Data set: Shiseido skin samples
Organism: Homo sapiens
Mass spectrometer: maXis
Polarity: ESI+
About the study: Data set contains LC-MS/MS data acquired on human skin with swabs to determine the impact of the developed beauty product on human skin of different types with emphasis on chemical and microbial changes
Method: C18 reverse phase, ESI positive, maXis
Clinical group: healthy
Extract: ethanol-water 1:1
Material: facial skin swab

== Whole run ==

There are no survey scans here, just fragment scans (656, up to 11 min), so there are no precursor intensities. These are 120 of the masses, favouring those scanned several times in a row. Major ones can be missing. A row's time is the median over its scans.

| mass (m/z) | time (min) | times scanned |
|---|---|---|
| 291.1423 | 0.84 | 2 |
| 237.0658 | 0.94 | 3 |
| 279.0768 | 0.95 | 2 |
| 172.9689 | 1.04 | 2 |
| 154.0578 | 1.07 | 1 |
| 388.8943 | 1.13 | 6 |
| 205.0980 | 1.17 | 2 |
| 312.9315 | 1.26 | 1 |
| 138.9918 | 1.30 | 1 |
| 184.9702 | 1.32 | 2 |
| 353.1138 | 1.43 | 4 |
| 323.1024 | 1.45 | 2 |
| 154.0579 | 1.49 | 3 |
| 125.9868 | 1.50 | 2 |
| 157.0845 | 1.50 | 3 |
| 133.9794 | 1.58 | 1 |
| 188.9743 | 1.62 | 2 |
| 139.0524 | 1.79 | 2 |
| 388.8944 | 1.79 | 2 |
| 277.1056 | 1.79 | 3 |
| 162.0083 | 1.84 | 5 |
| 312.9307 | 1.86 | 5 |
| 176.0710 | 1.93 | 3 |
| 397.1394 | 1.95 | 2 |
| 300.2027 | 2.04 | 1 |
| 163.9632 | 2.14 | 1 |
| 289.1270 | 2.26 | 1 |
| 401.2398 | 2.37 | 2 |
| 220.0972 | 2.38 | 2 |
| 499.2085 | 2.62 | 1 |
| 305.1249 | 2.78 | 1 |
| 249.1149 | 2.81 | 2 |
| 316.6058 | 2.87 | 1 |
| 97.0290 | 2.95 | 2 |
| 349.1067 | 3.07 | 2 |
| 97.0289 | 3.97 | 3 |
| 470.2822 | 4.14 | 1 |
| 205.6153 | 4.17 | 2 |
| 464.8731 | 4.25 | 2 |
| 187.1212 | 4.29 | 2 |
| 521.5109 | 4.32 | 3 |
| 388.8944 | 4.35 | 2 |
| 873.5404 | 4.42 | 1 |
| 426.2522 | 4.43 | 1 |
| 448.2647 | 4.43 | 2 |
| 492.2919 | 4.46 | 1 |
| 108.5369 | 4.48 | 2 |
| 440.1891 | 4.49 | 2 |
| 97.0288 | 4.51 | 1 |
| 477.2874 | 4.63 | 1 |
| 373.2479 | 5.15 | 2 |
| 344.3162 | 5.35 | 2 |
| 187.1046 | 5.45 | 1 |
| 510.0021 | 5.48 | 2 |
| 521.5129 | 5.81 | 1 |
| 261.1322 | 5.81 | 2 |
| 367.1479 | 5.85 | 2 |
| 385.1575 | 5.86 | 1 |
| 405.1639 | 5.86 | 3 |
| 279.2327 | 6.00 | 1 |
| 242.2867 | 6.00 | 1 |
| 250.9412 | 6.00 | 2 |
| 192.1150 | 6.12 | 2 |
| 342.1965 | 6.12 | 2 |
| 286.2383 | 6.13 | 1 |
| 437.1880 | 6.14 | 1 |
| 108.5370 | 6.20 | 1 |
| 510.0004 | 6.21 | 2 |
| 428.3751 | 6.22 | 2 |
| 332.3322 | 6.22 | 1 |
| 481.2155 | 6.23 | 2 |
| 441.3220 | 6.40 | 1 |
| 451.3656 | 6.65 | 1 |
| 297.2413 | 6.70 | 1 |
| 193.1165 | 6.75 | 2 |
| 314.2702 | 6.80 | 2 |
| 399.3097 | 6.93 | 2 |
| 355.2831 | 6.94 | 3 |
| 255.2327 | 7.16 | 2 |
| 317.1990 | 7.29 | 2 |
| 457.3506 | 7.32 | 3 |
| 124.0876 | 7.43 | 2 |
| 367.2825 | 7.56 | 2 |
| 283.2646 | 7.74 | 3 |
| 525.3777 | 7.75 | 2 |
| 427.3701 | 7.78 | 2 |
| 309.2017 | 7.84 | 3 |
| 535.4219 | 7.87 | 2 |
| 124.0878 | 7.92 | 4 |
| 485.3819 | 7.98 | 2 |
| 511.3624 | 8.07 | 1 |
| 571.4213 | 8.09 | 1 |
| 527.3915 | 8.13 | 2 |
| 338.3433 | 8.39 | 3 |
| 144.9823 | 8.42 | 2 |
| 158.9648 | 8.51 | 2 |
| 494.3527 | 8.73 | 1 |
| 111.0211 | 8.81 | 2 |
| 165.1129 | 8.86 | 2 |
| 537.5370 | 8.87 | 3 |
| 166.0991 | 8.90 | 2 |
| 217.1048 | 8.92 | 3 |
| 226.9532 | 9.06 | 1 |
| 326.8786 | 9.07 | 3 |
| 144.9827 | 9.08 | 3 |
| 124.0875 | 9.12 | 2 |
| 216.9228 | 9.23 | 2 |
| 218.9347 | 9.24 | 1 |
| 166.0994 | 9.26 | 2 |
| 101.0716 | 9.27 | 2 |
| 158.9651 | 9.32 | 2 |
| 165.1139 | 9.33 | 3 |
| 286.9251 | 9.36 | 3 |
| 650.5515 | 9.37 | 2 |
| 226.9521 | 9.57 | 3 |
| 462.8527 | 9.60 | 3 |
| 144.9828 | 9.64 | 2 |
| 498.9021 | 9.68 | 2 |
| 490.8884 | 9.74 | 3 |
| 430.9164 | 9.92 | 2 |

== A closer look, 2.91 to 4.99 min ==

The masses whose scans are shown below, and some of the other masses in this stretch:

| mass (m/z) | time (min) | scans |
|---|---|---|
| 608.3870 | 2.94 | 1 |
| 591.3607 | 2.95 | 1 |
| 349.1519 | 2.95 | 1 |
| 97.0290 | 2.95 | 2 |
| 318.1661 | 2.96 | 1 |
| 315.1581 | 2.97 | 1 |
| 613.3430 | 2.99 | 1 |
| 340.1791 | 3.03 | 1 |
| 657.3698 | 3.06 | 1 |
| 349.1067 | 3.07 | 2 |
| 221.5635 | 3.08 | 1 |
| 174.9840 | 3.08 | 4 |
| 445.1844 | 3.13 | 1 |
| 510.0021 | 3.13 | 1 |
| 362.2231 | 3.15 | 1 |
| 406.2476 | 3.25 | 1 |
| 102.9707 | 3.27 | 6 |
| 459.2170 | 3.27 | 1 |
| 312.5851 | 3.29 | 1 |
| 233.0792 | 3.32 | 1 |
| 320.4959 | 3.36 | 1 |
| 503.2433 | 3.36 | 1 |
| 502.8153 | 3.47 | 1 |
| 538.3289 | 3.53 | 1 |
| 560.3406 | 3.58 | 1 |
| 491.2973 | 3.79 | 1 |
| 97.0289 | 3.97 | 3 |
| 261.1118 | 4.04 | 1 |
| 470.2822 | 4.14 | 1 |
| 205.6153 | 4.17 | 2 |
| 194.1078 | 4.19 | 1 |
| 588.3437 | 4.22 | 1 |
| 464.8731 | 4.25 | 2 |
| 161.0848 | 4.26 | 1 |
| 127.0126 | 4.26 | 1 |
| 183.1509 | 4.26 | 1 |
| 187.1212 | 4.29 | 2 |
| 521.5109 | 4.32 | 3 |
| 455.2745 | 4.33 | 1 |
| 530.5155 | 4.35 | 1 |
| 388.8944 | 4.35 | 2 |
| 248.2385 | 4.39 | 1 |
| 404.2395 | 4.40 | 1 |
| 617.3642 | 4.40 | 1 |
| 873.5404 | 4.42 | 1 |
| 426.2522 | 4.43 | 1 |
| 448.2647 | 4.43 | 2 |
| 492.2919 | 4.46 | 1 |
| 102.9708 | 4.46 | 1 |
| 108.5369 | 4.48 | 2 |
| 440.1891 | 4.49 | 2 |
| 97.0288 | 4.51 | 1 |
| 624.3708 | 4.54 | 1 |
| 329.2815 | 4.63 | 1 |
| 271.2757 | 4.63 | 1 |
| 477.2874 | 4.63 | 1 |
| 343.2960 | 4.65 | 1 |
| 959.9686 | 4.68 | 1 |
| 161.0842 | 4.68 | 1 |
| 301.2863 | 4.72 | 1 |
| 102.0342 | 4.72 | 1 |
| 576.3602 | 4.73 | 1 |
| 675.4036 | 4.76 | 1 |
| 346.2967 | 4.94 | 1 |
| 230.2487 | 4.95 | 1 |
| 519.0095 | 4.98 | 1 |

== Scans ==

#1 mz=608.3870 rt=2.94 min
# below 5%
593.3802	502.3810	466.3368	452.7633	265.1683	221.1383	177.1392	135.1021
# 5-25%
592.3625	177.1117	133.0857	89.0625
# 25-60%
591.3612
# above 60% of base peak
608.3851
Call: [M+NH4]+ of C26H54O14, probably HO-PEG13-OH, OCCOCCOCCOCCOCCOCCOCCOCCOCCOCCOCCOCCOCCO. A better scan would help confirm this. Confidence 0.80.
Peak assignments:
- 608.3851: C26H58NO14+ (precursor)
- 591.3612: C26H55O14+ loss of NH3
- 221.1383: C10H21O5+ (piece *CCOCCOCCOCCOCCO)
- 177.1117: C8H17O4+ (piece *CCOCCOCCOCCO)
- 135.1021: C6H15O3+ (piece *CCOCCOCCO)
- 133.0857: C6H13O3+ (piece *CCOCCOCCO)
Candidates for C26H54O14 [M+NH4]+, with the chance of each:
- 80% HO-PEG13-OH, OCCOCCOCCOCCOCCOCCOCCOCCOCCOCCOCCOCCOCCO
- 20% none of these

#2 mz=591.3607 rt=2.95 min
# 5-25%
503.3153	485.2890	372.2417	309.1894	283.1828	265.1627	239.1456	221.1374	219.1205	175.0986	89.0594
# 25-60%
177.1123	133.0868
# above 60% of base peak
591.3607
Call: Elutes with scan 1, and the two masses fit one molecule, C26H54O14, as [M+NH4]+ there and [M+H]+ here. [M+H]+ of C26H54O14, probably HO-PEG13-OH, OCCOCCOCCOCCOCCOCCOCCOCCOCCOCCOCCOCCOCCO. Confidence 0.85.
Peak assignments:
- 591.3607: C26H55O14+ (precursor)
- 309.1894: C14H29O7+ (piece *CCOCCOCCOCCOCCOCCOCCO)
- 265.1627: C12H25O6+ (piece *CCOCCOCCOCCOCCOCCO)
- 239.1456: C17H19O+
- 221.1374: C10H21O5+ (piece *CCOCCOCCOCCOCCO)
- 219.1205: C10H19O5+
- 177.1123: C8H17O4+ (piece *CCOCCOCCOCCO)
- 175.0986: C8H15O4+
- 133.0868: C6H13O3+ (piece *CCOCCOCCO)
- 89.0594: C4H9O2+ (piece *CCOCCO)
Candidates for C26H54O14 [M+H]+, with the chance of each:
- 85% HO-PEG13-OH, OCCOCCOCCOCCOCCOCCOCCOCCOCCOCCOCCOCCOCCO
- 15% none of these

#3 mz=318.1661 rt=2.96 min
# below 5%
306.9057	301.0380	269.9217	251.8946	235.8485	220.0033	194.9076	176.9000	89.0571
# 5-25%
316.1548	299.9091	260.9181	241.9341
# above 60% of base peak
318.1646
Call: Ion formula probably C16H25NNaO4+. This ion alone may not settle the call.

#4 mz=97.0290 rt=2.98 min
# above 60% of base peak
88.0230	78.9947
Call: Ion formula probably C5H5O2+. A better scan would help confirm this.

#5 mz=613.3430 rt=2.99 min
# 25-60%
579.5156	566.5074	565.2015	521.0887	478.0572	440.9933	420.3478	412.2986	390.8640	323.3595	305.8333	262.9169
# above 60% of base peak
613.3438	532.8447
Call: Comes out with scan 1, and the two masses fit one molecule, C26H54O14, as [M+NH4]+ there and [M+Na]+ here. That would make the ion C26H54NaO14+.

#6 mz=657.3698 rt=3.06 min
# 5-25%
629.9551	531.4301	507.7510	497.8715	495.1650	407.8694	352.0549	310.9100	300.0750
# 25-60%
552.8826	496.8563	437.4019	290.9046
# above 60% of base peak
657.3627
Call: Ion formula probably C28H58NaO15+. This ion alone may not settle the call. Some main peaks are unassigned, so the spectrum may be mixed.

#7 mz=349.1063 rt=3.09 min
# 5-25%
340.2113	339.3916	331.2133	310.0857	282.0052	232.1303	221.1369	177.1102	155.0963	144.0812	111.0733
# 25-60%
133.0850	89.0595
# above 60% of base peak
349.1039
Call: The ion is C19H18NaO5+. This ion alone may not settle the call.

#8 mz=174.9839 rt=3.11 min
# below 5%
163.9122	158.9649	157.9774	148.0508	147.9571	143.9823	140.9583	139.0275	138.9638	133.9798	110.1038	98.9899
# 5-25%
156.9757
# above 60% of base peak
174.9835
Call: Reads as inorganic or metal-containing ion. A better scan would help confirm this. Confidence 0.78.

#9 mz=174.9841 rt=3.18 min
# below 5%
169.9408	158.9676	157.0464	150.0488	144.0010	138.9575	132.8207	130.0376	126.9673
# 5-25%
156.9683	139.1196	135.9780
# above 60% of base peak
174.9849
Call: Reads as inorganic or metal-containing ion. A better scan would help confirm this. Confidence 0.76.

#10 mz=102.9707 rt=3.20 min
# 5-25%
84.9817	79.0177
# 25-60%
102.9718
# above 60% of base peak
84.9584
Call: Reads as inorganic or metal-containing ion. A better scan would help confirm this. Confidence 0.76.

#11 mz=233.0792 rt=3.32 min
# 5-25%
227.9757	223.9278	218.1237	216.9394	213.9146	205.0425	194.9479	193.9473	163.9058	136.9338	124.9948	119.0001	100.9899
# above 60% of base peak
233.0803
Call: Ion formula probably C11H14NaO4+. This ion alone may not settle the call. Some main peaks are unassigned, so the spectrum may be mixed.

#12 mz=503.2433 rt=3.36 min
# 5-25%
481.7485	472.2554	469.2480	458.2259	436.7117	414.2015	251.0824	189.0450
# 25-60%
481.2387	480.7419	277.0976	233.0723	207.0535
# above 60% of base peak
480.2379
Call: Mass differences fit CH3NO to 458.2259.

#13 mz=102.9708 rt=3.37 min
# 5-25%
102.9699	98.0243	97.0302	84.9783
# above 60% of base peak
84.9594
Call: Reads as inorganic or metal-containing ion. A better scan would help confirm this. Confidence 0.78.

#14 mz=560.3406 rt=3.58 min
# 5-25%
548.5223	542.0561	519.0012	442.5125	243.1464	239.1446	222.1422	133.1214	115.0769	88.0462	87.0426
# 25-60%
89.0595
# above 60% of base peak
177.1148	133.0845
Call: Ranked ion formulas (unconfirmed): C28H50NO10+ 0.08.

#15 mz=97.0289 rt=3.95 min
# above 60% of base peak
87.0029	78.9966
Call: Ion formula probably C5H5O2+. A better scan would help confirm this.

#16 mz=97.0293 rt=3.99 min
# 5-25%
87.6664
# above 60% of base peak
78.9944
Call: Ion formula probably C5H5O2+. A better scan would help confirm this.

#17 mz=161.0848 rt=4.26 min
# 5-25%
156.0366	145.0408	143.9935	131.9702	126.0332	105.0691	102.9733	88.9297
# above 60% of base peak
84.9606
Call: Likely calcium adduct ion: CaC6H17O2+. Confidence 0.65.

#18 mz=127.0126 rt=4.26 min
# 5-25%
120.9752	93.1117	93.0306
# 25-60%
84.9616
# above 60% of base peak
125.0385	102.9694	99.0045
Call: Reads as inorganic or metal-containing ion. Confidence 0.80.

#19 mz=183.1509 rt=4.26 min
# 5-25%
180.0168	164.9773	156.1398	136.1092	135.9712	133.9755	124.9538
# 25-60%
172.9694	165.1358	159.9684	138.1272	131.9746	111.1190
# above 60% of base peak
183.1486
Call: Ion formula probably C10H19N2O+. A better scan would help confirm this. Some main peaks are unassigned, so the spectrum may be mixed.

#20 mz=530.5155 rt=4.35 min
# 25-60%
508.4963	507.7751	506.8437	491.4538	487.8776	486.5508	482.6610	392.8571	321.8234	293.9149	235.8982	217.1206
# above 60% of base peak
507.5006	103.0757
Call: Ion formula probably C32H68NO4+. Some main peaks are unassigned, so the spectrum may be mixed.

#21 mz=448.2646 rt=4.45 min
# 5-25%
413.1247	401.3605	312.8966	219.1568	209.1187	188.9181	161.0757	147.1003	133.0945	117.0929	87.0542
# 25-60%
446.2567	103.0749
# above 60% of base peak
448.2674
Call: Not annotated.

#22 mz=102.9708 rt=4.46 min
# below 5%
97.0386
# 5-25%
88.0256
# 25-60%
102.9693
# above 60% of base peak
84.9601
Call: Reads as inorganic or metal-containing ion. A better scan would help confirm this. Confidence 0.78.

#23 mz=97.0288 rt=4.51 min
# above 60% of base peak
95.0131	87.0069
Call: Ion formula probably C5H5O2+. A better scan would help confirm this.

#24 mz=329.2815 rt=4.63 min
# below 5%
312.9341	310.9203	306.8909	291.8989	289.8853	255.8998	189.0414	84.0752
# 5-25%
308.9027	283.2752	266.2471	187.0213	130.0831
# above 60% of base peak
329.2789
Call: Ion formula probably C18H37N2O3+. A better scan would help confirm this.

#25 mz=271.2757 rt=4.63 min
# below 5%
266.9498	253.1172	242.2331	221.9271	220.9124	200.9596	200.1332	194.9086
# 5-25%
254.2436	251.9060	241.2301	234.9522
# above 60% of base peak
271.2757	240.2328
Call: Tentatively putrescine-C12:0, CCCCCCCCCCCC(=O)NCCCCN or a related isomer (C16H34N2O, [M+H]+). A better scan would help confirm this. Confidence 0.52.
Peak assignments:
- 271.2757: C16H35N2O+ (precursor)
- 241.2301: C14H29N2O+ loss of C2H6
- 240.2328: C15H30NO+ loss of CH5N

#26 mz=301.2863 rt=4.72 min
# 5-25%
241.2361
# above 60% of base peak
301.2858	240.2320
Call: Ion formula probably C17H37N2O2+. Confidence 0.52.
Peak assignments:
- 301.2858: C17H37N2O2+ (precursor)
- 240.2320: C15H30NO+ loss of C2H7NO
Candidates for C17H36N2O2 [M+H]+, with the chance of each:
- 46% lauramidopropyl dimethylamine oxide, CCCCCCCCCCCC(=O)NCCC[N+](C)(C)[O-]
- 54% none of these

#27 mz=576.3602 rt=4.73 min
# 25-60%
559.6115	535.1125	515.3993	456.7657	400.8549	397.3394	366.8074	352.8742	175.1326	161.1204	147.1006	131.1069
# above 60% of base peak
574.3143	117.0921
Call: Ion formula probably C25H54NO13+. A better scan would help confirm this.

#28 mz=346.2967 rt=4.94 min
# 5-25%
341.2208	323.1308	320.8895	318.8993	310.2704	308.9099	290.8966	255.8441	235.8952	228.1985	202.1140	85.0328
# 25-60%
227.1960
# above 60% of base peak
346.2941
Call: Ion formula probably C19H40NO4+. A better scan would help confirm this. Some main peaks are unassigned, so the spectrum may be mixed.

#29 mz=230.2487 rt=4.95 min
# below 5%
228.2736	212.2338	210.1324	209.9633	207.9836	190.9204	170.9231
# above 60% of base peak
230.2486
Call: The ion is C14H32NO+. A better scan would help confirm this.

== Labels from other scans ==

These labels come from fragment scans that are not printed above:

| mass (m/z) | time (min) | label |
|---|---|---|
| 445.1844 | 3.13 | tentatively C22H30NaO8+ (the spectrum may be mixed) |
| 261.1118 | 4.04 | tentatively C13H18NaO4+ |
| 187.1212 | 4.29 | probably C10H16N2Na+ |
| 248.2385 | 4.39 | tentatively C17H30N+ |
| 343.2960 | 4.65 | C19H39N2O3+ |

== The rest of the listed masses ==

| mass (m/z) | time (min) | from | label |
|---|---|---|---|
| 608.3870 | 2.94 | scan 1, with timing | probably [M+NH4]+ of the molecule that gives 591.3607 (likely HO-PEG13-OH), usually a lab contaminant |
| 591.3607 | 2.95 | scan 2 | likely HO-PEG13-OH, C26H54O14 [M+H]+, usually a lab contaminant |
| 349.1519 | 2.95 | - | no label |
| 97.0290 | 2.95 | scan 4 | tentatively C5H5O2+ |
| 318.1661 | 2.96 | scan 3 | tentatively C16H25NNaO4+ |
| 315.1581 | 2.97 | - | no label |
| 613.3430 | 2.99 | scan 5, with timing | probably [M+Na]+ of the molecule that gives 591.3607 (likely HO-PEG13-OH), usually a lab contaminant |
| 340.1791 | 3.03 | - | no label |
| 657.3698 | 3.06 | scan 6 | tentatively C28H58NaO15+ (the spectrum may be mixed) |
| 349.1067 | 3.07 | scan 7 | probably C19H18NaO5+ |
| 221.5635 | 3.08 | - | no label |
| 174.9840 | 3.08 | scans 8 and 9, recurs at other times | probably an inorganic or metal-containing ion (perhaps background, or a peak's tail) |
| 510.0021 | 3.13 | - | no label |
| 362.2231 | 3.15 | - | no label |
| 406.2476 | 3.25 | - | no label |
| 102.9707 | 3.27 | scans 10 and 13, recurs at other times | probably an inorganic or metal-containing ion (perhaps background, or a peak's tail) |
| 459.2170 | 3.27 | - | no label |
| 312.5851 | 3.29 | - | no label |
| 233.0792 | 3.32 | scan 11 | tentatively C11H14NaO4+ (the spectrum may be mixed) |
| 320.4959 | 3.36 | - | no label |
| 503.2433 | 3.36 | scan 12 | no label |
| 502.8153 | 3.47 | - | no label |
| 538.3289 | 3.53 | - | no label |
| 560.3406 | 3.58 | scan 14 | no label |
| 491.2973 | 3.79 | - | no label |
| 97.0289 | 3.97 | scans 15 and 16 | tentatively C5H5O2+ |
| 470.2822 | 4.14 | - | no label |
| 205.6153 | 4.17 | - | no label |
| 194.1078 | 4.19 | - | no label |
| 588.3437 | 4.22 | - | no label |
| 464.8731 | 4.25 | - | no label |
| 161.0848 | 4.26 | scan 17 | probably a calcium adduct ion |
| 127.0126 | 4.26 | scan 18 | probably an inorganic or metal-containing ion |
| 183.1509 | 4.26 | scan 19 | tentatively C10H19N2O+ (the spectrum may be mixed) |
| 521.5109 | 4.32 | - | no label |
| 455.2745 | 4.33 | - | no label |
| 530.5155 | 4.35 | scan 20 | tentatively C32H68NO4+ (the spectrum may be mixed) |
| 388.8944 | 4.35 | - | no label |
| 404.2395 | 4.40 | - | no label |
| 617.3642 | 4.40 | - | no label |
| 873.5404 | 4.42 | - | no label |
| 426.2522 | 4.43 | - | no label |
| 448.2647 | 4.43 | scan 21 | no label |
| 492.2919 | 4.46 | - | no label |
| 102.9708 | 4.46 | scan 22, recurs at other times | probably an inorganic or metal-containing ion (perhaps background, or a peak's tail) |
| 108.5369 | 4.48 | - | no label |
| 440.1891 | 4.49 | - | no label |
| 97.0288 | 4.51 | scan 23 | tentatively C5H5O2+ |
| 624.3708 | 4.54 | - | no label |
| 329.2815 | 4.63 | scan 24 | tentatively C18H37N2O3+ |
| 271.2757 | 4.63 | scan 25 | tentatively putrescine-C12:0 or an isomer, C16H34N2O [M+H]+ |
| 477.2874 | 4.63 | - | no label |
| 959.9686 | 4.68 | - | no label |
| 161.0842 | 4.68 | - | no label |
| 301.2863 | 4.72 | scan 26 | tentatively C17H37N2O2+ |
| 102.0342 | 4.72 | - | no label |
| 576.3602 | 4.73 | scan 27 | tentatively C25H54NO13+ |
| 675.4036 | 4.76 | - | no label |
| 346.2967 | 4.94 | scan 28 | tentatively C19H40NO4+ (the spectrum may be mixed) |
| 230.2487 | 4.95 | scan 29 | probably C14H32NO+ |
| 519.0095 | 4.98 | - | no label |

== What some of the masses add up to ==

- At 2.95 min, 3 masses probably come from one molecule, likely HO-PEG13-OH (C26H54O14), usually a lab contaminant: 591.3607 [M+H]+, 613.3430 [M+Na]+ and 608.3870 [M+NH4]+.